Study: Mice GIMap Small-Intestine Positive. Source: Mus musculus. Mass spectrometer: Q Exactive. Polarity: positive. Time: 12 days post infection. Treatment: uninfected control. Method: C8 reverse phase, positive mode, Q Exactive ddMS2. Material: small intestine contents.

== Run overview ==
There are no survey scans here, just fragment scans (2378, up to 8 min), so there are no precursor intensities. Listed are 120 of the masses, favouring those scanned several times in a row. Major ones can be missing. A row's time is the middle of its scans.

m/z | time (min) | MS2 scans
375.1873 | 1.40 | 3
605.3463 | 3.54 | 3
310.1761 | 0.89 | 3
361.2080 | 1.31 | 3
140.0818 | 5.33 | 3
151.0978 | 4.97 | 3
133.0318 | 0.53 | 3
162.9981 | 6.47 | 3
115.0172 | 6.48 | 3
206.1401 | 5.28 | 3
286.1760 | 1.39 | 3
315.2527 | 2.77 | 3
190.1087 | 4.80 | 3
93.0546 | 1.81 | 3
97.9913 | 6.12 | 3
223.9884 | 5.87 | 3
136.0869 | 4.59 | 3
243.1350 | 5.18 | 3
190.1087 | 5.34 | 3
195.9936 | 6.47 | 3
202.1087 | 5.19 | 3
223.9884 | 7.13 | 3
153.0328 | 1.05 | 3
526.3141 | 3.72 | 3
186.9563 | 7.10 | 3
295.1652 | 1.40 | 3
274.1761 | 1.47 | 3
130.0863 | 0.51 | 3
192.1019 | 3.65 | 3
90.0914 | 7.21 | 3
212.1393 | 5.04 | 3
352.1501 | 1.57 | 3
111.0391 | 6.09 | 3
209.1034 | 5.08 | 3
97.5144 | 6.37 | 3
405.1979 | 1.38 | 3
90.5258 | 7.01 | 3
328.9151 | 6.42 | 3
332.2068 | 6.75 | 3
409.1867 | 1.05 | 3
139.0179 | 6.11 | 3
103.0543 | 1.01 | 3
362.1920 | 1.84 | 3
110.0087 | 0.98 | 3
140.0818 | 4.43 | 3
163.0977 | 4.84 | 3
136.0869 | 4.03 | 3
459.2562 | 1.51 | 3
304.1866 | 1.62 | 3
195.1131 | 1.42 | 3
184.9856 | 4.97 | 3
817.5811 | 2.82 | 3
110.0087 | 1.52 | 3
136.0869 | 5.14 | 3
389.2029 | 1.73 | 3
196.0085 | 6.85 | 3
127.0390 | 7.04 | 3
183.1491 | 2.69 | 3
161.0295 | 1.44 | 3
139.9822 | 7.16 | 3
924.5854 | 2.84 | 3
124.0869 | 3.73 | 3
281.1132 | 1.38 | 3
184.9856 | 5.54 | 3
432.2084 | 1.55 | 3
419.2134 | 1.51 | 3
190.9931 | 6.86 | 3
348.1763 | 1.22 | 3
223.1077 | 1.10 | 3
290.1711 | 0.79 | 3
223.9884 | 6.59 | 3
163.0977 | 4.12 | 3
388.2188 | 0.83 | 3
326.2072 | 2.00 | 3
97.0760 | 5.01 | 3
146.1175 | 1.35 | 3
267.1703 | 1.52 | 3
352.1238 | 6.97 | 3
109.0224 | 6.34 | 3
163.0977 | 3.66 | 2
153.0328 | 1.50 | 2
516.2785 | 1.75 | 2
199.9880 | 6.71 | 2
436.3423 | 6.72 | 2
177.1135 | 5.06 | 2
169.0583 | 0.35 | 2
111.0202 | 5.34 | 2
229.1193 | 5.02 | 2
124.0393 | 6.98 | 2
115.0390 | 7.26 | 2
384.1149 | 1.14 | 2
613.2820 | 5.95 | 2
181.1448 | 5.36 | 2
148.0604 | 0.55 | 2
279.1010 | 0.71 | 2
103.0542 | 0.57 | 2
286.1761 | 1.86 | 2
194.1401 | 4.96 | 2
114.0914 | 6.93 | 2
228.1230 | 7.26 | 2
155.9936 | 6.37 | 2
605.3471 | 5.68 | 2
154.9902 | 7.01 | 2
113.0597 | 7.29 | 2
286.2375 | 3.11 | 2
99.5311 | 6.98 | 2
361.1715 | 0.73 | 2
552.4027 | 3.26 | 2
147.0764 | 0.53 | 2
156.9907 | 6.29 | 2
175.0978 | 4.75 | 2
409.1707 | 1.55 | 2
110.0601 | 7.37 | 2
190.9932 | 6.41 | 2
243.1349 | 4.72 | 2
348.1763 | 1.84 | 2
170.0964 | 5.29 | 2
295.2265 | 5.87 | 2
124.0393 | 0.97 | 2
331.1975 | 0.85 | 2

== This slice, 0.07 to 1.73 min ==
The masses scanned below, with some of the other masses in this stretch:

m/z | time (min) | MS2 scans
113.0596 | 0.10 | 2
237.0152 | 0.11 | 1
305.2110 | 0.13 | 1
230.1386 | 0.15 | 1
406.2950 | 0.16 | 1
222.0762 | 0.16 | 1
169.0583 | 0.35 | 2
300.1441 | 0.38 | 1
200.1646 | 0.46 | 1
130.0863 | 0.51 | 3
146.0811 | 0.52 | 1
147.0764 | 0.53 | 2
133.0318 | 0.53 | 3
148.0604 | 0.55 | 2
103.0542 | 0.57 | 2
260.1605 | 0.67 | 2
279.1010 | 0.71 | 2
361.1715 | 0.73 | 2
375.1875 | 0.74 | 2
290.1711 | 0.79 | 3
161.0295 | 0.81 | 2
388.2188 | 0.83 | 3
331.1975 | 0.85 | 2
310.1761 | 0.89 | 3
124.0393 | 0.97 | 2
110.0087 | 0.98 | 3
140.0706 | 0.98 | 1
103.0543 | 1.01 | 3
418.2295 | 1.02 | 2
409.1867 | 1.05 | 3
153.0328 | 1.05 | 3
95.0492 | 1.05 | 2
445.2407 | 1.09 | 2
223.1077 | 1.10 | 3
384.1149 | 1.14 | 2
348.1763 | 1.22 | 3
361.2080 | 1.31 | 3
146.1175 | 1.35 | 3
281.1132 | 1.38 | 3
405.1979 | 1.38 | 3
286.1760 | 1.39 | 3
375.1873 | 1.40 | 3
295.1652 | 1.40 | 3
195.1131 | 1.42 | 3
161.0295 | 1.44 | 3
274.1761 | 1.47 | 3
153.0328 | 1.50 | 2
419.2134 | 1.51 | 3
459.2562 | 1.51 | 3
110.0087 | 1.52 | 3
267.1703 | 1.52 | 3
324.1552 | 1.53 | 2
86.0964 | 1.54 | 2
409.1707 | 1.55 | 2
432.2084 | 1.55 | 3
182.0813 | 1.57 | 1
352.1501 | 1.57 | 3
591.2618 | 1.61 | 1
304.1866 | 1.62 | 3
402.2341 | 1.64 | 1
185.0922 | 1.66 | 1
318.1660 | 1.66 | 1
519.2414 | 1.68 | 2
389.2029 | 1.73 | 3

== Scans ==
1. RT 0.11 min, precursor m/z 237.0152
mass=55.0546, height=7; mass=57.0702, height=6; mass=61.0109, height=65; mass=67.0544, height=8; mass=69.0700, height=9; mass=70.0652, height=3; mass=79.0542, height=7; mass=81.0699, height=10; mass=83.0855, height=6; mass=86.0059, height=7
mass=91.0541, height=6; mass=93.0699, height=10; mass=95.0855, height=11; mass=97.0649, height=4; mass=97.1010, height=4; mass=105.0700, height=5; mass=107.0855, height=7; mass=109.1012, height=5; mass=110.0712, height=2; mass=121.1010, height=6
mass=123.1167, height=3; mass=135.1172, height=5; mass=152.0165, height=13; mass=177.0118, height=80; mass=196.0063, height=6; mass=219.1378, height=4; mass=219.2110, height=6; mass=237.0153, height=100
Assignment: C10H9N2OS2+; most likely C10H8N2OS2 as [M+H]+. No structure assigned. Confidence 0.94. Likely class: Benzothiazoles.
Candidates for C10H8N2OS2 [M+H]+, with the chance of each:
2-(4,5-dihydro-1,3-thiazol-2-yl)-1,3-benzothiazol-6-ol, Oc1ccc2nc(C3=NCCS3)sc2c1 (52%)
2-(4,5-dihydro-1,3-thiazol-2-yl)-1,2-benzothiazol-3-one, O=c1c2ccccc2sn1C1=NCCS1 (4%)
2-(4,5-dihydro-1,3-thiazol-2-yl)-1,3-benzothiazol-4-ol, Oc1cccc2sc(C3=NCCS3)nc12 (4%)
none of these (40%)
Peaks:
m/z 237.0153 precursor
m/z 177.0118 C8H5N2OS+ (C2H4S lost)
m/z 152.0165 C7H6NOS+ (C3H3NS lost)
m/z 105.0700 C8H9+
m/z 91.0541 C7H7+
m/z 86.0059 C3H4NS+
m/z 79.0542 C6H7+
m/z 61.0109 C2H5S+

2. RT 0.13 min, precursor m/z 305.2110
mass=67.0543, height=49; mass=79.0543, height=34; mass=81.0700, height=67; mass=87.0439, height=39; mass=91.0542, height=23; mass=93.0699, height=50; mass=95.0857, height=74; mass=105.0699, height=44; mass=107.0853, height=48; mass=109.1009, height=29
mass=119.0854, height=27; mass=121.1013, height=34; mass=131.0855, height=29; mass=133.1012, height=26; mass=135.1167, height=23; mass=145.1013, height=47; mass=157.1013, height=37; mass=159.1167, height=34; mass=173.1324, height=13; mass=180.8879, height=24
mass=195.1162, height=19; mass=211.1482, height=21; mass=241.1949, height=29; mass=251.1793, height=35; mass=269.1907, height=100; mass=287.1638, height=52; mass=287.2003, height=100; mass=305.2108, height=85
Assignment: Composition C19H29O3+; not identified further. Confidence 1.00.
Candidates for C19H28O3 [M+H]+, with the chance of each:
11-Ketoandrosterone, CC12CC(=O)C3C(CCC4CC(O)CCC43C)C1CCC2=O (28%)
CC12CCC3C(CC(=O)C4=CC(O)CCC43C)C1CC(O)C2 (6%)
CC12CCC3C(CC(=O)C4CC5OC5CC43C)C1CCC2O (6%)
CC12C(=O)CCC1C1CCC3CC(O)CCC3(C)C1CC2=O (5%)
none of these (55%)
Peaks:
m/z 305.2108 precursor
m/z 287.2003 C19H27O2+ (H2O lost)
m/z 269.1907 C19H25O+ (2 H2O lost)
m/z 251.1793 C19H23+ (3 H2O lost)
m/z 241.1949 C18H25+ (CH2O2 + H2O lost)
m/z 211.1482 C16H19+
m/z 173.1324 C13H17+
m/z 159.1167 C12H15+
m/z 157.1013 C12H13+
m/z 145.1013 C11H13+
m/z 135.1167 C10H15+
m/z 133.1012 C10H13+
m/z 131.0855 C10H11+
m/z 121.1013 C9H13+
m/z 119.0854 C9H11+
m/z 109.1009 C8H13+
m/z 107.0853 C8H11+
m/z 105.0699 C8H9+
m/z 95.0857 C7H11+
m/z 93.0699 C7H9+
m/z 91.0542 C7H7+
m/z 87.0439 C4H7O2+
m/z 81.0700 C6H9+
m/z 79.0543 C6H7+
m/z 67.0543 C5H7+

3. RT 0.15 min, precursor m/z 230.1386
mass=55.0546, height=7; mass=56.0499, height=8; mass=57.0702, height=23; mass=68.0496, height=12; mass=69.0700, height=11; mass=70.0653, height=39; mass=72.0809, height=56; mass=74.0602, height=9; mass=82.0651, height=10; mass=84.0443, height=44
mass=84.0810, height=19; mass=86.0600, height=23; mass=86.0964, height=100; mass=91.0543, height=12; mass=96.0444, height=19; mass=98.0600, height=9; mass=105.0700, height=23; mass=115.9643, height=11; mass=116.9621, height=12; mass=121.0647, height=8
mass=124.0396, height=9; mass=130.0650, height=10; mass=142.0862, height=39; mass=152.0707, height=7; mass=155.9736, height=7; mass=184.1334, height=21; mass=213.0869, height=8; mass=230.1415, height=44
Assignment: C11H20NO4+; most likely C11H19NO4 as [M+H]+. No structure assigned. Confidence 0.82.
Peaks:
m/z 184.1334 C10H18NO2+ (CH2O2 lost)
m/z 152.0707 C8H10NO2+
m/z 142.0862 C7H12NO2+ (C4H8O2 lost)
m/z 130.0650 C9H8N+
m/z 124.0396 C6H6NO2+
m/z 121.0647 C8H9O+
m/z 105.0700 C8H9+
m/z 98.0600 C5H8NO+
m/z 96.0444 C5H6NO+
m/z 91.0543 C7H7+
m/z 86.0964 C5H12N+
m/z 86.0600 C4H8NO+
m/z 84.0810 C5H10N+
m/z 84.0443 C4H6NO+
m/z 82.0651 C5H8N+
m/z 74.0602 C3H8NO+
m/z 72.0809 C4H10N+
m/z 70.0653 C4H8N+
m/z 69.0700 C5H9+
m/z 68.0496 C4H6N+
m/z 57.0702 C4H9+
m/z 56.0499 C3H6N+
m/z 55.0546 C4H7+

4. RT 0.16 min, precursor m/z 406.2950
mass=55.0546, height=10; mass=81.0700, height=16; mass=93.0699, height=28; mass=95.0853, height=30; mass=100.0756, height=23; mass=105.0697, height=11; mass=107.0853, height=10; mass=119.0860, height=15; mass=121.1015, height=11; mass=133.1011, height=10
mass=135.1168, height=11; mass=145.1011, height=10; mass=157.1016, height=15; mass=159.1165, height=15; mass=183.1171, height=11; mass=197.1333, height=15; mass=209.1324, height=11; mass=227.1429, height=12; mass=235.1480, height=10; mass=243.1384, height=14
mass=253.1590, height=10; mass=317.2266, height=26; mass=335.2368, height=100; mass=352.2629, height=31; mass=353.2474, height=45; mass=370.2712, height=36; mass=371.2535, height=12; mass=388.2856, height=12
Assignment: C24H40NO4+; most likely C24H39NO4 as [M+H]+. No structure assigned. Confidence 0.82. Likely class: Steroids and steroid derivatives.
Candidates for C24H39NO4 [M+H]+, with the chance of each:
CC(CCC(N)=O)C1CCC2C3C(=O)CC4CC(O)CCC4(C)C3CC(O)C12C (in silico) (15%)
none of these (85%)
Peaks:
m/z 388.2856 C24H38NO3+ (H2O lost)
m/z 353.2474 C24H33O2+ (2 H2O + NH3 lost)
m/z 352.2629 C24H34NO+ (3 H2O lost)
m/z 335.2368 C24H31O+
m/z 317.2266 C24H29+
m/z 209.1324 C16H17+
m/z 197.1333 C15H17+
m/z 183.1171 C14H15+
m/z 159.1165 C12H15+
m/z 157.1016 C12H13+
m/z 145.1011 C11H13+
m/z 135.1168 C10H15+
m/z 133.1011 C10H13+
m/z 121.1015 C9H13+
m/z 119.0860 C9H11+
m/z 107.0853 C8H11+
m/z 105.0697 C8H9+
m/z 100.0756 C5H10NO+
m/z 95.0853 C7H11+
m/z 93.0699 C7H9+
m/z 81.0700 C6H9+
m/z 55.0546 C4H7+

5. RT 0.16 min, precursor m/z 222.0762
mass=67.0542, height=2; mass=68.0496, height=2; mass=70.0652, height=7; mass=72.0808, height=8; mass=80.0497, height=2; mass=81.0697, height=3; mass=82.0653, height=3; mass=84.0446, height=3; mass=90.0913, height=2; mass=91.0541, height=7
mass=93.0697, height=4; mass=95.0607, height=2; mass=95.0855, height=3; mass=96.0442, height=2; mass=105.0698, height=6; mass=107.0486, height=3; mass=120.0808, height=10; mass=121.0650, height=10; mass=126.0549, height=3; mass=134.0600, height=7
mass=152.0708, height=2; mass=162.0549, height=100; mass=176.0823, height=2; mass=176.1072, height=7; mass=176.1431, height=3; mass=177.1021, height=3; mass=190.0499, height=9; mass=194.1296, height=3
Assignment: C11H12NO4+; most likely C11H11NO4 as [M+H]+. No structure assigned. Confidence 0.78.
Candidates for C11H11NO4 [M+H]+, with the chance of each:
Methyl 5-hydroxyoxindole-3-acetate, COC(=O)CC1C(=O)Nc2ccc(O)cc21 (27%)
3,5-dihydroxy-3-(2-oxopropyl)-1H-indol-2-one, CC(=O)CC1(O)C(=O)Nc2ccc(O)cc21 (7%)
none of these (66%)
Peaks:
m/z 190.0499 C10H8NO3+ (CH4O lost)
m/z 162.0549 C9H8NO2+ (C2H4O2 lost)
m/z 134.0600 C8H8NO+ (C3H4O3 lost)
m/z 121.0650 C8H9O+
m/z 120.0808 C8H10N+
m/z 105.0698 C8H9+
m/z 91.0541 C7H7+
m/z 70.0652 C4H8N+

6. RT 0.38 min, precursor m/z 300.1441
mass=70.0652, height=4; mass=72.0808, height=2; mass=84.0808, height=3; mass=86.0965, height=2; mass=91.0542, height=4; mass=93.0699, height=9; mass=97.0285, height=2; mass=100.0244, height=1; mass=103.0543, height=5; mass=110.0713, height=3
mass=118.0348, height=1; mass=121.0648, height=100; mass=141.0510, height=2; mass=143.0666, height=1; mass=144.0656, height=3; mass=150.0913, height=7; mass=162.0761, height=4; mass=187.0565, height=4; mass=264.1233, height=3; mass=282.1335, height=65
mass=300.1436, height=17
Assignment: C14H22NO6+; most likely C14H21NO6 as [M+H]+. No structure assigned. Confidence 0.97.
Candidates for C14H21NO6 [M+H]+, with the chance of each:
Oc1ccc(CCNCC2(O)OCC(O)C(O)C2O)cc1 (in silico) (6%)
OCC1OC(O)(CNCCc2ccc(O)cc2)C(O)C1O (in silico) (5%)
none of these (89%)
Peaks:
m/z 300.1436 precursor
m/z 282.1335 C14H20NO5+ (H2O lost)
m/z 162.0761 C6H12NO4+
m/z 150.0913 C9H12NO+
m/z 121.0648 C8H9O+
m/z 103.0543 C8H7+
m/z 93.0699 C7H9+

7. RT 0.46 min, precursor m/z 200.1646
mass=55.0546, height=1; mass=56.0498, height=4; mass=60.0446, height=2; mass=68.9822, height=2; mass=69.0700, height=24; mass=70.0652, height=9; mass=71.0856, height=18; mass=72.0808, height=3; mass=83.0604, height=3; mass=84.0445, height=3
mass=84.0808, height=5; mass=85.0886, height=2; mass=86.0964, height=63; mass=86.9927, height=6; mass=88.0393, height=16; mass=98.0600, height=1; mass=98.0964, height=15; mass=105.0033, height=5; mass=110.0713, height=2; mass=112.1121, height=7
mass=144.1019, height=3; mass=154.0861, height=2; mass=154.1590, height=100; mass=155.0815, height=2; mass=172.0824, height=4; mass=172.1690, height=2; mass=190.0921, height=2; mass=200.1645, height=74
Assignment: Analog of 2-methyl-2-(piperidin-1-yl)propanoic acid (CC(C)(C(=O)O)N1CCCCC1); mass difference +28.0313, +C2H4. That gives C11H21NO2 ([M+H]+). The link is tentative.
Peaks:
m/z 200.1645 precursor
m/z 172.1690 C10H22NO+ (CO lost)
m/z 154.1590 C10H20N+ (CH2O2 lost)
m/z 112.1121 C7H14N+ (C4H8O2 lost)
m/z 98.0964 C6H12N+
m/z 86.0964 C5H12N+
m/z 84.0808 C5H10N+
m/z 72.0808 C4H10N+
m/z 70.0652 C4H8N+
m/z 69.0700 C5H9+
m/z 56.0498 C3H6N+

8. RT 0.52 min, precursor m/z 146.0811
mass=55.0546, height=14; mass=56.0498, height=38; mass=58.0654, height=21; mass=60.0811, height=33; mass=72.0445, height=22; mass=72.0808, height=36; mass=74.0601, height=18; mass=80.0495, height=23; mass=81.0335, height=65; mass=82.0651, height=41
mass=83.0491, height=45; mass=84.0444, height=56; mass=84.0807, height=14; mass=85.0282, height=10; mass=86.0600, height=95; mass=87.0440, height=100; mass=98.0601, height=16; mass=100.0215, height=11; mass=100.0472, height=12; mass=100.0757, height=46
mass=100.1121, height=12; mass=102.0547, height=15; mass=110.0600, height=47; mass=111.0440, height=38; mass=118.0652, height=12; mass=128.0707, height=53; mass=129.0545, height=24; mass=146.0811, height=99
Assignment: Composition C6H12NO3+; not identified further. Confidence 1.00.
Peaks:
m/z 146.0811 precursor
m/z 129.0545 C6H9O3+ (NH3 lost)
m/z 128.0707 C6H10NO2+ (H2O lost)
m/z 111.0440 C6H7O2+ (H2O + NH3 lost)
m/z 110.0600 C6H8NO+ (2 H2O lost)
m/z 102.0547 C4H8NO2+ (C2H4O lost)
m/z 100.0757 C5H10NO+ (CH2O2 lost)
m/z 98.0601 C5H8NO+ (CH4O2 lost)
m/z 87.0440 C4H7O2+ (C2H5NO lost)
m/z 86.0600 C4H8NO+ (C2H4O2 lost)
m/z 85.0282 C4H5O2+ (C2H7NO lost)
m/z 84.0807 C5H10N+ (CH2O3 lost)
m/z 84.0444 C4H6NO+ (C2H6O2 lost)
m/z 83.0491 C5H7O+ (CH5NO2 lost)
m/z 82.0651 C5H8N+ (CH2O2 + H2O lost)
m/z 81.0335 C5H5O+
m/z 80.0495 C5H6N+
m/z 74.0601 C3H8NO+ (C3H4O2 lost)
m/z 72.0808 C4H10N+ (C2H2O3 lost)
m/z 72.0445 C3H6NO+ (C3H6O2 lost)
m/z 60.0811 C3H10N+ (C3H2O3 lost)
m/z 58.0654 C3H8N+ (C3H4O3 lost)
m/z 56.0498 C3H6N+ (C3H6O3 lost)
m/z 55.0546 C4H7+ (C2H5NO3 lost)

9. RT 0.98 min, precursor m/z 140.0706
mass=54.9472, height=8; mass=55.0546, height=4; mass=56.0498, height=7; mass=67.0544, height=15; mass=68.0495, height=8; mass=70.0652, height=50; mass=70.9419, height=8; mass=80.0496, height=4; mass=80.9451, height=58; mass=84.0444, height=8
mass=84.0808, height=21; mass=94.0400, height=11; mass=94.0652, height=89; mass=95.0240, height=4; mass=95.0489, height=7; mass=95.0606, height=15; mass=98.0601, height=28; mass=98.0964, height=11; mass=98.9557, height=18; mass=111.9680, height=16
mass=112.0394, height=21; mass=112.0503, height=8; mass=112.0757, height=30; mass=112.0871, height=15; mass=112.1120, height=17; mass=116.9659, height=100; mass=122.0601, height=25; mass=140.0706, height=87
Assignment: Composition C7H10NO2+; not identified further. Confidence 0.99.
Peaks:
m/z 140.0706 precursor
m/z 122.0601 C7H8NO+ (H2O lost)
m/z 112.0757 C6H10NO+ (CO lost)
m/z 112.0394 C5H6NO2+ (C2H4 lost)
m/z 98.0601 C5H8NO+ (C2H2O lost)
m/z 95.0489 C6H7O+ (CH3NO lost)
m/z 94.0652 C6H8N+ (CH2O2 lost)
m/z 84.0808 C5H10N+ (C2O2 lost)
m/z 84.0444 C4H6NO+ (C3H4O lost)
m/z 80.0496 C5H6N+ (C2H4O2 lost)
m/z 70.0652 C4H8N+ (C3H2O2 lost)
m/z 68.0495 C4H6N+ (C3H4O2 lost)
m/z 67.0544 C5H7+ (C2H3NO2 lost)
m/z 56.0498 C3H6N+ (C4H4O2 lost)
m/z 55.0546 C4H7+ (C3H3NO2 lost)

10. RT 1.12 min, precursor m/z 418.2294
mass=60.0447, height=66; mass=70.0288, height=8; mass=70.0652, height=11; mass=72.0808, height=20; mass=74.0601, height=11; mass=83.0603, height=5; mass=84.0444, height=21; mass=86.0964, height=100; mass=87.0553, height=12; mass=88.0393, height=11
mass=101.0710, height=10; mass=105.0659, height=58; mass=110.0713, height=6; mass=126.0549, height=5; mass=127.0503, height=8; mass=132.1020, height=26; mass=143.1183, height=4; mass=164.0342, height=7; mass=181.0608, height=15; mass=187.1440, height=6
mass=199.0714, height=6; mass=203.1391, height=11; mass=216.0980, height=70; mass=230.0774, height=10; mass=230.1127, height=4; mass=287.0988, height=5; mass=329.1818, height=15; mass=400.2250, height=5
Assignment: C17H32N5O7+; most likely C17H31N5O7 as [M+H]+. No structure assigned. Confidence 0.99.
Candidates for C17H31N5O7 [M+H]+, with the chance of each:
CC(C)CC(NC(=O)C(CCC(N)=O)NC(=O)C(N)CO)C(=O)NC(C)C(=O)O (in silico) (15%)
none of these (85%)
Peaks:
m/z 329.1818 C14H25N4O5+ (C3H7NO2 lost)
m/z 287.0988 C10H15N4O6+
m/z 230.1127 C9H16N3O4+
m/z 230.0774 C8H12N3O5+
m/z 216.0980 C8H14N3O4+
m/z 203.1391 C9H19N2O3+
m/z 199.0714 C8H11N2O4+
m/z 187.1440 C9H19N2O2+
m/z 181.0608 C8H9N2O3+
m/z 164.0342 C8H6NO3+
m/z 143.1183 C7H15N2O+
m/z 132.1020 C6H14NO2+
m/z 127.0503 C5H7N2O2+
m/z 126.0549 C6H8NO2+
m/z 110.0713 C5H8N3+
m/z 105.0659 C3H9N2O2+
m/z 101.0710 C4H9N2O+
m/z 88.0393 C3H6NO2+
m/z 87.0553 C3H7N2O+
m/z 86.0964 C5H12N+
m/z 84.0444 C4H6NO+
m/z 83.0603 C4H7N2+
m/z 74.0601 C3H8NO+
m/z 72.0808 C4H10N+
m/z 70.0652 C4H8N+
m/z 70.0288 C3H4NO+
m/z 60.0447 C2H6NO+

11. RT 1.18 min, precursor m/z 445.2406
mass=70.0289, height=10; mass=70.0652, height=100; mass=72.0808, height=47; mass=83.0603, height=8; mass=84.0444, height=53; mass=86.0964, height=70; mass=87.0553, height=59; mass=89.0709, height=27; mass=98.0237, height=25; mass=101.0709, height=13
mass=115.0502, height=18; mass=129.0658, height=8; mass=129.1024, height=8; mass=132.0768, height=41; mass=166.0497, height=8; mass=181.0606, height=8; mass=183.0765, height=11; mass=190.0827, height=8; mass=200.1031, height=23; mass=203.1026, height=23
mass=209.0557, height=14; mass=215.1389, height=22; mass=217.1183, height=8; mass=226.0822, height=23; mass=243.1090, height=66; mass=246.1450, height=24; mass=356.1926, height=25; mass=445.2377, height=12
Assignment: C18H33N6O7+; most likely C18H32N6O7 as [M+H]+. No structure assigned. Confidence 0.99. Likely class: Polypeptides.
Peaks:
m/z 445.2377 precursor
m/z 356.1926 C15H26N5O5+ (C3H7NO2 lost)
m/z 246.1450 C10H20N3O4+
m/z 243.1090 C9H15N4O4+
m/z 226.0822 C9H12N3O4+
m/z 217.1183 C9H17N2O4+
m/z 215.1389 C10H19N2O3+
m/z 209.0557 C9H9N2O4+
m/z 203.1026 C8H15N2O4+
m/z 200.1031 C8H14N3O3+
m/z 190.0827 C6H12N3O4+
m/z 183.0765 C8H11N2O3+
m/z 181.0606 C8H9N2O3+
m/z 166.0497 C8H8NO3+
m/z 132.0768 C4H10N3O2+
m/z 129.1024 C6H13N2O+
m/z 129.0658 C5H9N2O2+
m/z 115.0502 C4H7N2O2+
m/z 101.0709 C4H9N2O+
m/z 98.0237 C4H4NO2+
m/z 89.0709 C3H9N2O+
m/z 87.0553 C3H7N2O+
m/z 86.0964 C5H12N+
m/z 84.0444 C4H6NO+
m/z 83.0603 C4H7N2+
m/z 72.0808 C4H10N+
m/z 70.0652 C4H8N+
m/z 70.0289 C3H4NO+

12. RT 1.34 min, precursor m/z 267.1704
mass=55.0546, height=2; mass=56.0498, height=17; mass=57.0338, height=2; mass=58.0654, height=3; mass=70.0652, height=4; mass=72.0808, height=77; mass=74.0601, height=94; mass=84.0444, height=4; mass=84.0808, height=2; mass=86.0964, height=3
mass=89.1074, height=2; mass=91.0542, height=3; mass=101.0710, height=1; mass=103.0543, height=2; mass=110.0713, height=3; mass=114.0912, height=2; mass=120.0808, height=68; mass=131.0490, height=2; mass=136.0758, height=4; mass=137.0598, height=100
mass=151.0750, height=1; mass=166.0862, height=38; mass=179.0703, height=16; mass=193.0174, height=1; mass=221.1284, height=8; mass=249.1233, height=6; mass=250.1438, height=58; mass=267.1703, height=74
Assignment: Composition C14H23N2O3+; not identified further. May be an in-source fragment. Confidence 0.99.
Peaks:
m/z 267.1703 precursor
m/z 250.1438 C14H20NO3+ (NH3 lost)
m/z 221.1284 C12H17N2O2+ (C2H6O lost)
m/z 179.0703 C10H11O3+ (C4H12N2 lost)
m/z 166.0862 C9H12NO2+
m/z 137.0598 C8H9O2+
m/z 120.0808 C8H10N+
m/z 84.0444 C4H6NO+
m/z 74.0601 C3H8NO+
m/z 72.0808 C4H10N+
m/z 70.0652 C4H8N+
m/z 56.0498 C3H6N+

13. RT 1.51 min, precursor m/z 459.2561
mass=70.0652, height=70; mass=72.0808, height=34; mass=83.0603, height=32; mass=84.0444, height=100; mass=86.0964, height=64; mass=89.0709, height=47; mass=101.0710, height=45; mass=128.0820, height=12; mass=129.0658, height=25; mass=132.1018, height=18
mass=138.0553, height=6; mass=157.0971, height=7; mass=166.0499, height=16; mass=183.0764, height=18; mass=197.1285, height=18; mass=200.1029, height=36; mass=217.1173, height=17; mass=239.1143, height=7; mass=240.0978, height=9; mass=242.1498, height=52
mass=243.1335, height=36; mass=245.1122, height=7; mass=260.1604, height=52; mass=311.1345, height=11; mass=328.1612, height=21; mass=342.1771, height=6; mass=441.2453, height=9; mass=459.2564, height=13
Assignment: C19H35N6O7+; most likely C19H34N6O7 as [M+H]+. No structure assigned. Confidence 0.98.
Candidates for C19H34N6O7 [M+H]+, with the chance of each:
CC(C)CC(NC(=O)C(CCC(N)=O)NC(=O)C(CCC(N)=O)NC(=O)C(C)N)C(=O)O (in silico) (15%)
CCC(C)C(NC(=O)C(CCC(N)=O)NC(=O)C(CCC(N)=O)NC(=O)C(C)N)C(=O)O (in silico) (5%)
none of these (80%)
Peaks:
m/z 459.2564 precursor
m/z 441.2453 C19H33N6O6+ (H2O lost)
m/z 342.1771 C14H24N5O5+
m/z 328.1612 C13H22N5O5+
m/z 311.1345 C13H19N4O5+
m/z 260.1604 C11H22N3O4+
m/z 243.1335 C11H19N2O4+
m/z 242.1498 C11H20N3O3+
m/z 240.0978 C10H14N3O4+
m/z 239.1143 C10H15N4O3+
m/z 200.1029 C8H14N3O3+
m/z 197.1285 C10H17N2O2+
m/z 183.0764 C8H11N2O3+
m/z 166.0499 C8H8NO3+
m/z 157.0971 C7H13N2O2+
m/z 138.0553 C7H8NO2+
m/z 132.1018 C6H14NO2+
m/z 129.0658 C5H9N2O2+
m/z 128.0820 C5H10N3O+
m/z 101.0710 C4H9N2O+
m/z 89.0709 C3H9N2O+
m/z 86.0964 C5H12N+
m/z 84.0444 C4H6NO+
m/z 83.0603 C4H7N2+
m/z 72.0808 C4H10N+
m/z 70.0652 C4H8N+

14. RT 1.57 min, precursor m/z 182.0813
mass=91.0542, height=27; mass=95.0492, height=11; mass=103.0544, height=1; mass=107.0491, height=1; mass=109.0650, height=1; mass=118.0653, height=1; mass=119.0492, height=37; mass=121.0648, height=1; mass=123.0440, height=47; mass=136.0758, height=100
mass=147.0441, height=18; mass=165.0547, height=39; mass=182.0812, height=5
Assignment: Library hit: Tyrosine; C9H11NO3; [M+H]+; NC(Cc1ccc(O)cc1)C(=O)O.
Peaks:
m/z 182.0812 precursor
m/z 165.0547 C9H9O3+ (NH3 lost)
m/z 147.0441 C9H7O2+ (H2O + NH3 lost)
m/z 136.0758 C8H10NO+ (CH2O2 lost)
m/z 123.0440 C7H7O2+ (C2H5NO lost)
m/z 121.0648 C8H9O+ (CH3NO2 lost)
m/z 119.0492 C8H7O+ (CH5NO2 lost)
m/z 118.0653 C8H8N+ (CH2O2 + H2O lost)
m/z 109.0650 C7H9O+ (C2H3NO2 lost)
m/z 107.0491 C7H7O+ (C2H5NO2 lost)
m/z 103.0544 C8H7+ (CH5NO3 lost)
m/z 95.0492 C6H7O+ (C3H5NO2 lost)
m/z 91.0542 C7H7+ (C2H5NO3 lost)

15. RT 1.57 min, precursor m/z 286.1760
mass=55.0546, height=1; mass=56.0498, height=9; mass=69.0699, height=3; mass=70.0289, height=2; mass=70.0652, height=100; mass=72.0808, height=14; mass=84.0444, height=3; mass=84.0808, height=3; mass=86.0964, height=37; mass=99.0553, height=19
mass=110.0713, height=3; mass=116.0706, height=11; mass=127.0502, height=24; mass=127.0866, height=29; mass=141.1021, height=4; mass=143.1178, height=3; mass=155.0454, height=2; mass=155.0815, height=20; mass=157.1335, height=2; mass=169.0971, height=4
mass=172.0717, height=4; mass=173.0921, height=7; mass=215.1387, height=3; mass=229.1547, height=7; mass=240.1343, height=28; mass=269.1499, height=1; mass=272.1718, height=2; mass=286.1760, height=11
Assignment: C13H24N3O4+; most likely C13H23N3O4 as [M+H]+. No structure assigned. Confidence 0.95.
Candidates for C13H23N3O4 [M+H]+, with the chance of each:
Gly-Pro-Ile, CCC(C)C(NC(=O)C1CCCN1C(=O)CN)C(=O)O (15%)
Gly-Pro-Leu, CC(C)CC(NC(=O)C1CCCN1C(=O)CN)C(=O)O (10%)
none of these (75%)
Peaks:
m/z 286.1760 precursor
m/z 240.1343 C11H18N3O3+ (C2H6O lost)
m/z 229.1547 C11H21N2O3+ (C2H3NO lost)
m/z 173.0921 C7H13N2O3+
m/z 155.0815 C7H11N2O2+
m/z 141.1021 C7H13N2O+
m/z 127.0866 C6H11N2O+
m/z 127.0502 C5H7N2O2+
m/z 116.0706 C5H10NO2+
m/z 99.0553 C4H7N2O+
m/z 86.0964 C5H12N+
m/z 72.0808 C4H10N+
m/z 70.0652 C4H8N+
m/z 56.0498 C3H6N+

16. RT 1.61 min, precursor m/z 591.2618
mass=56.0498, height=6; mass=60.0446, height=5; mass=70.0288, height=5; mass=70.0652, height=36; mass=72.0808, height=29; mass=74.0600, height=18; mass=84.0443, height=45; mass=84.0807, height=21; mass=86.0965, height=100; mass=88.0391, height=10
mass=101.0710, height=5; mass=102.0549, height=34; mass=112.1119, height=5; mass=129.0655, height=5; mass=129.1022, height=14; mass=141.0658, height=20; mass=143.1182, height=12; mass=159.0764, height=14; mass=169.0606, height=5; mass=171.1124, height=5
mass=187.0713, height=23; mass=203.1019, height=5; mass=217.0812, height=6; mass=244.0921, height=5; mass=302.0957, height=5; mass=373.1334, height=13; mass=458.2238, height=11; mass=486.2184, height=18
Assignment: Candidate ion formulas, none certain: C22H43N2O16+, score 0.25. Fragments with one fitting formula: 171.1124 C8H15N2O2+, 169.0606 C7H9N2O3+, 159.0764 C6H11N2O3+, 143.1182 C7H15N2O+, 141.0658 C6H9N2O2+, 129.1022 C6H13N2O+, 112.1119 C7H14N+, 102.0549 C4H8NO2+, 88.0391 C3H6NO2+, 86.0965 C5H12N+, 84.0807 C5H10N+, 84.0443 C4H6NO+, 74.0600 C3H8NO+, 72.0808 C4H10N+, 70.0652 C4H8N+, 70.0288 C3H4NO+, 56.0498 C3H6N+. Commonly read as 86.0965 (leucine or isoleucine immonium), 84.0807 (lysine or pipecolate immonium), 84.0443 (glutamate or glutamine fragment), though other structures fit.

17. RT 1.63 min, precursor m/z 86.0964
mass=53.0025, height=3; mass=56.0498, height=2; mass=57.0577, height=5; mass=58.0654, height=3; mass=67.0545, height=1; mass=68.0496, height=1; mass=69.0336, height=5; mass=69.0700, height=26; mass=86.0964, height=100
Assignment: Composition C5H12N+; not identified further. Confidence 1.00.
Peaks:
m/z 86.0964 precursor
m/z 69.0700 C5H9+ (NH3 lost)
m/z 58.0654 C3H8N+ (C2H4 lost)
m/z 56.0498 C3H6N+ (C2H6 lost)

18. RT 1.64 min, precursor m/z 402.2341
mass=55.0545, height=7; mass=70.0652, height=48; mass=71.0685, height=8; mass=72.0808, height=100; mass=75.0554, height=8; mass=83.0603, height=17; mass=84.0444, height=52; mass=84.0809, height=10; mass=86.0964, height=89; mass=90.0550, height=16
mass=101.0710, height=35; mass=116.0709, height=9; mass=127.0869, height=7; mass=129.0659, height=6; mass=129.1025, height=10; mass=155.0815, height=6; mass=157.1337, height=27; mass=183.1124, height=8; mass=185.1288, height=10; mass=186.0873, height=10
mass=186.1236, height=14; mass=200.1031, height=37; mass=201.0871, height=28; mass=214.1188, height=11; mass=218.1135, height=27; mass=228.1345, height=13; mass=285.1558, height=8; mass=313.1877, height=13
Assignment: C17H32N5O6+; most likely C17H31N5O6 as [M+H]+. No structure assigned. Confidence 0.98.
Peaks:
m/z 313.1877 C14H25N4O4+ (C3H7NO2 lost)
m/z 285.1558 C12H21N4O4+
m/z 228.1345 C10H18N3O3+
m/z 218.1135 C8H16N3O4+
m/z 214.1188 C9H16N3O3+
m/z 201.0871 C8H13N2O4+
m/z 200.1031 C8H14N3O3+
m/z 186.1236 C8H16N3O2+
m/z 186.0873 C7H12N3O3+
m/z 185.1288 C9H17N2O2+
m/z 183.1124 C9H15N2O2+
m/z 157.1337 C8H17N2O+
m/z 155.0815 C7H11N2O2+
m/z 129.1025 C6H13N2O+
m/z 129.0659 C5H9N2O2+
m/z 127.0869 C6H11N2O+
m/z 116.0709 C5H10NO2+
m/z 101.0710 C4H9N2O+
m/z 90.0550 C3H8NO2+
m/z 86.0964 C5H12N+
m/z 84.0809 C5H10N+
m/z 84.0444 C4H6NO+
m/z 83.0603 C4H7N2+
m/z 75.0554 C2H7N2O+
m/z 72.0808 C4H10N+
m/z 70.0652 C4H8N+
m/z 55.0545 C4H7+

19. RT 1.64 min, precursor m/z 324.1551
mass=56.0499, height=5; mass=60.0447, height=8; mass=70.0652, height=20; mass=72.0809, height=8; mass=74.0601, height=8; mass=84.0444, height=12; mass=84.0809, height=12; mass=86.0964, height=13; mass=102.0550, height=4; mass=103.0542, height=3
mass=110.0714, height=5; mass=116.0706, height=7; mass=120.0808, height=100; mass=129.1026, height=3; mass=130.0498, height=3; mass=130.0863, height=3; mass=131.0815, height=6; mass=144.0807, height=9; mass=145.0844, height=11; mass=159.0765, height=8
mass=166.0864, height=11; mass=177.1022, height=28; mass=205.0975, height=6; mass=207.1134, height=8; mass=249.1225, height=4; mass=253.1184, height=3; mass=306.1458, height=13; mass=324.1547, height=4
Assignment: C15H22N3O5+; most likely C15H21N3O5 as [M+H]+. No structure assigned. Confidence 0.99.
Candidates for C15H21N3O5 [M+H]+, with the chance of each:
Gly-Phe-Thr, CC(O)C(NC(=O)C(Cc1ccccc1)NC(=O)CN)C(=O)O (30%)
none of these (70%)
Peaks:
m/z 324.1547 precursor
m/z 306.1458 C15H20N3O4+ (H2O lost)
m/z 207.1134 C11H15N2O2+
m/z 205.0975 C11H13N2O2+
m/z 177.1022 C10H13N2O+
m/z 166.0864 C9H12NO2+
m/z 159.0765 C6H11N2O3+
m/z 144.0807 C10H10N+
m/z 131.0815 C5H11N2O2+
m/z 120.0808 C8H10N+
m/z 116.0706 C5H10NO2+
m/z 110.0714 C5H8N3+
m/z 86.0964 C5H12N+
m/z 84.0809 C5H10N+
m/z 84.0444 C4H6NO+
m/z 74.0601 C3H8NO+
m/z 72.0809 C4H10N+
m/z 70.0652 C4H8N+
m/z 60.0447 C2H6NO+
m/z 56.0499 C3H6N+

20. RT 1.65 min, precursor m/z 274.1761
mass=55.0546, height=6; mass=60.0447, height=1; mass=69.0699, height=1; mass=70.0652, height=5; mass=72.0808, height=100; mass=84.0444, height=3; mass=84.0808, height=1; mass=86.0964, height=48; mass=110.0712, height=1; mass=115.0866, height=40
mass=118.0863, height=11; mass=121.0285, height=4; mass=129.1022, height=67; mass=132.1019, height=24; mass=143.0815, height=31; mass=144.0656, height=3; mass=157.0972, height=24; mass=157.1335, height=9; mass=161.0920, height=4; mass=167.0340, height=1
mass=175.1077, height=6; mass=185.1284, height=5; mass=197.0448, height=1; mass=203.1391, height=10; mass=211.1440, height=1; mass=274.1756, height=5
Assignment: C12H24N3O4+; most likely C12H23N3O4 as [M+H]+. No structure assigned. Confidence 0.99.
Peaks:
m/z 274.1756 precursor
m/z 203.1391 C9H19N2O3+ (C3H5NO lost)
m/z 185.1284 C9H17N2O2+ (C3H7NO2 lost)
m/z 175.1077 C7H15N2O3+ (C5H9NO lost)
m/z 161.0920 C6H13N2O3+
m/z 157.1335 C8H17N2O+
m/z 157.0972 C7H13N2O2+
m/z 143.0815 C6H11N2O2+
m/z 132.1019 C6H14NO2+
m/z 129.1022 C6H13N2O+
m/z 118.0863 C5H12NO2+
m/z 115.0866 C5H11N2O+
m/z 86.0964 C5H12N+
m/z 72.0808 C4H10N+
m/z 70.0652 C4H8N+
m/z 55.0546 C4H7+

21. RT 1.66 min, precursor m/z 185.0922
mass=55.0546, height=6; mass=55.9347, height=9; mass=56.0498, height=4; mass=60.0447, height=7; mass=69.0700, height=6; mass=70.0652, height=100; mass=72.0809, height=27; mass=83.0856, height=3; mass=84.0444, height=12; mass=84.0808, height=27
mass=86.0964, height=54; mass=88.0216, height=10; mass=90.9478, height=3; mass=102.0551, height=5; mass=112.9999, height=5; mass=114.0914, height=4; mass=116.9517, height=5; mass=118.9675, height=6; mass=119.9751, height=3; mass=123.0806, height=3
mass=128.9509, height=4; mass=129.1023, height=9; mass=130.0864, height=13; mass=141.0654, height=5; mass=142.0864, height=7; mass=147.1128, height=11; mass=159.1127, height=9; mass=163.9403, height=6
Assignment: Composition C8H13N2O3+; not identified further. Confidence 0.99.
Peaks:
m/z 142.0864 C7H12NO2+ (HNCO lost)
m/z 141.0654 C6H9N2O2+ (C2H4O lost)
m/z 130.0864 C6H12NO2+ (C2HNO lost)
m/z 129.1023 C6H13N2O+ (C2O2 lost)
m/z 114.0914 C6H12NO+ (C2HNO2 lost)
m/z 102.0551 C4H8NO2+ (C4H5NO lost)
m/z 86.0964 C5H12N+ (C3HNO3 lost)
m/z 84.0808 C5H10N+
m/z 84.0444 C4H6NO+
m/z 72.0809 C4H10N+
m/z 70.0652 C4H8N+
m/z 69.0700 C5H9+
m/z 60.0447 C2H6NO+
m/z 55.0546 C4H7+

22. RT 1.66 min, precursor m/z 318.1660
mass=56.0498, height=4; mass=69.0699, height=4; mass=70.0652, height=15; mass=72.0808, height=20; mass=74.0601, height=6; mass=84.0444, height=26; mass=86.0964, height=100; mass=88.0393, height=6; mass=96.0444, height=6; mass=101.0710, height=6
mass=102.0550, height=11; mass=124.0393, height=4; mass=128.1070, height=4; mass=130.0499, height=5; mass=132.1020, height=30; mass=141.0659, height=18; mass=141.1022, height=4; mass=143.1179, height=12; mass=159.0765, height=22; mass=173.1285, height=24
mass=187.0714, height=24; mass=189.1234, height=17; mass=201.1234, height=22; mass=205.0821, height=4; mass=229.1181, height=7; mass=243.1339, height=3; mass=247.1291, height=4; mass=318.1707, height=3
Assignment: C13H24N3O6+; most likely C13H23N3O6 as [M+H]+. No structure assigned. Confidence 0.95.
Candidates for C13H23N3O6 [M+H]+, with the chance of each:
Glu-Gly-Leu, CC(C)CC(NC(=O)CNC(=O)C(N)CCC(=O)O)C(=O)O (16%)
Glu-Gly-Ile, CCC(C)C(NC(=O)CNC(=O)C(N)CCC(=O)O)C(=O)O (8%)
none of these (76%)
Peaks:
m/z 229.1181 C10H17N2O4+ (C3H7NO2 lost)
m/z 201.1234 C9H17N2O3+
m/z 189.1234 C8H17N2O3+
m/z 187.0714 C7H11N2O4+
m/z 173.1285 C8H17N2O2+
m/z 159.0765 C6H11N2O3+
m/z 143.1179 C7H15N2O+
m/z 141.0659 C6H9N2O2+
m/z 132.1020 C6H14NO2+
m/z 130.0499 C5H8NO3+
m/z 124.0393 C6H6NO2+
m/z 102.0550 C4H8NO2+
m/z 101.0710 C4H9N2O+
m/z 96.0444 C5H6NO+
m/z 88.0393 C3H6NO2+
m/z 86.0964 C5H12N+
m/z 84.0444 C4H6NO+
m/z 74.0601 C3H8NO+
m/z 72.0808 C4H10N+
m/z 70.0652 C4H8N+
m/z 56.0498 C3H6N+

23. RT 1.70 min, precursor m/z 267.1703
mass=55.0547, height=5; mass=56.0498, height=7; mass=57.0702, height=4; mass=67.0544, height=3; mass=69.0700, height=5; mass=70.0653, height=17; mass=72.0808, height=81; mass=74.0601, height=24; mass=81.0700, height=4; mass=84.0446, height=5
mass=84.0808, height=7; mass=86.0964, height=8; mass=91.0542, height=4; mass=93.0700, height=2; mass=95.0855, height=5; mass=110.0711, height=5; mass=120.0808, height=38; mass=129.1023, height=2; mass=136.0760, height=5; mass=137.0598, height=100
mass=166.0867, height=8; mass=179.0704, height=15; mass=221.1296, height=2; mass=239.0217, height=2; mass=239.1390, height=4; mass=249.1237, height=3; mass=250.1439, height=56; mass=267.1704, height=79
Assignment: Composition C14H23N2O3+; not identified further. Confidence 0.99.
Peaks:
m/z 267.1704 precursor
m/z 250.1439 C14H20NO3+ (NH3 lost)
m/z 239.1390 C12H19N2O3+ (C2H4 lost)
m/z 179.0704 C10H11O3+ (C4H12N2 lost)
m/z 166.0867 C9H12NO2+
m/z 137.0598 C8H9O2+
m/z 136.0760 C8H10NO+
m/z 120.0808 C8H10N+
m/z 95.0855 C7H11+
m/z 86.0964 C5H12N+
m/z 84.0808 C5H10N+
m/z 84.0446 C4H6NO+
m/z 74.0601 C3H8NO+
m/z 72.0808 C4H10N+
m/z 70.0653 C4H8N+
m/z 69.0700 C5H9+
m/z 56.0498 C3H6N+
m/z 55.0547 C4H7+

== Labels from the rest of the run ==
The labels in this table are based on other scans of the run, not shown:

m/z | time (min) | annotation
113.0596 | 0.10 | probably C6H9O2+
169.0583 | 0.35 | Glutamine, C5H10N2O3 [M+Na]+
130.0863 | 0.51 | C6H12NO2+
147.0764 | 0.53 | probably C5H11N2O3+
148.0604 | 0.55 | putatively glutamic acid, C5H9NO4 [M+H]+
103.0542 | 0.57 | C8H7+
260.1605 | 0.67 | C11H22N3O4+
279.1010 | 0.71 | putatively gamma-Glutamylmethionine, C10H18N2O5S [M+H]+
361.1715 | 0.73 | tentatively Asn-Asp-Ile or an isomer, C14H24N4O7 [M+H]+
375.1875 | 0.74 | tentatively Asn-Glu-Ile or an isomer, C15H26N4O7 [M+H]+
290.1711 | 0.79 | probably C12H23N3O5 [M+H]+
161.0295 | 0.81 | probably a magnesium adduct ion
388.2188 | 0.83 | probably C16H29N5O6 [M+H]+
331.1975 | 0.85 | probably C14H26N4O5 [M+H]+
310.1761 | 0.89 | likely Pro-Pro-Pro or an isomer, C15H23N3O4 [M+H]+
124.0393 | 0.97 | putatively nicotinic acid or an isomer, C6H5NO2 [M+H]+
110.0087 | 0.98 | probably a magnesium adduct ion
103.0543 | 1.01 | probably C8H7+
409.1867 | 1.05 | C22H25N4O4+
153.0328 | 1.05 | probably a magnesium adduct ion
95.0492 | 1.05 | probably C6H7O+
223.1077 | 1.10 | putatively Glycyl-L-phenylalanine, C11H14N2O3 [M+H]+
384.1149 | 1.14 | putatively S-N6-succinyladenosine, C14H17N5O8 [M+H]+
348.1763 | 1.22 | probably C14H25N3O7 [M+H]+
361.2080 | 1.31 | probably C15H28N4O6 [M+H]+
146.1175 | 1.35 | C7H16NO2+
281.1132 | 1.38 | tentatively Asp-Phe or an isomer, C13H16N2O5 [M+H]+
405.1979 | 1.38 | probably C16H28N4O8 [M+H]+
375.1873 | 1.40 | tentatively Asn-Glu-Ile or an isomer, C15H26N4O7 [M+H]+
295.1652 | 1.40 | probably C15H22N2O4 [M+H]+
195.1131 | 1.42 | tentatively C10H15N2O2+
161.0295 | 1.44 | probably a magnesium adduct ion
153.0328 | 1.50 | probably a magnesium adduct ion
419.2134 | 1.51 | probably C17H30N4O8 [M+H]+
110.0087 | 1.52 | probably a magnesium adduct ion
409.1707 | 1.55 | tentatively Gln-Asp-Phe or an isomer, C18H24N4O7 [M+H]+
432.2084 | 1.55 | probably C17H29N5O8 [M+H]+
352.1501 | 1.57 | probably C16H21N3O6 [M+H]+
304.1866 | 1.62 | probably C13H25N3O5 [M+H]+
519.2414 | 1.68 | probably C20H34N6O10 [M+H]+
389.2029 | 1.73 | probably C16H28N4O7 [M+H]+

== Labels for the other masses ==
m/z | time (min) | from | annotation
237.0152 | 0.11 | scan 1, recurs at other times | probably C10H8N2OS2 [M+H]+ (perhaps background, or a peak's tail)
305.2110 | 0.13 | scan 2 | C19H29O3+
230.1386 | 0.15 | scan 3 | probably C11H19NO4 [M+H]+
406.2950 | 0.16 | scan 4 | probably C24H39NO4 [M+H]+
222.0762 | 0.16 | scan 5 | probably C11H11NO4 [M+H]+
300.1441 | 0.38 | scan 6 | probably C14H21NO6 [M+H]+
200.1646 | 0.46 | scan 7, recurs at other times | probably C11H21NO2 [M+H]+ (perhaps background, or a peak's tail)
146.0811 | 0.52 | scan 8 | C6H12NO3+
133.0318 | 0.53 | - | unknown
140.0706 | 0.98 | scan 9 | C7H10NO2+
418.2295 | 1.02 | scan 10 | probably C17H31N5O7 [M+H]+
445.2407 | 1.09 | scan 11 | probably C18H32N6O7 [M+H]+
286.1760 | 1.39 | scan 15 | probably C13H23N3O4 [M+H]+
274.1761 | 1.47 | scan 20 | probably C12H23N3O4 [M+H]+
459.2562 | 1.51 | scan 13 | probably C19H34N6O7 [M+H]+
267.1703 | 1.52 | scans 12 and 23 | C14H23N2O3+
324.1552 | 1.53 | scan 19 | probably C15H21N3O5 [M+H]+
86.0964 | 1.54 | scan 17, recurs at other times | C5H12N+ (perhaps background, or a peak's tail)
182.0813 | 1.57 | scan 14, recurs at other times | putatively Tyrosine, C9H11NO3 [M+H]+ (perhaps background, or a peak's tail)
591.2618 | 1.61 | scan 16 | unknown
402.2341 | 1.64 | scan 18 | probably C17H31N5O6 [M+H]+
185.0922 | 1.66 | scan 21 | C8H13N2O3+
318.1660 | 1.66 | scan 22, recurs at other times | probably C13H23N3O6 [M+H]+ (perhaps background, or a peak's tail)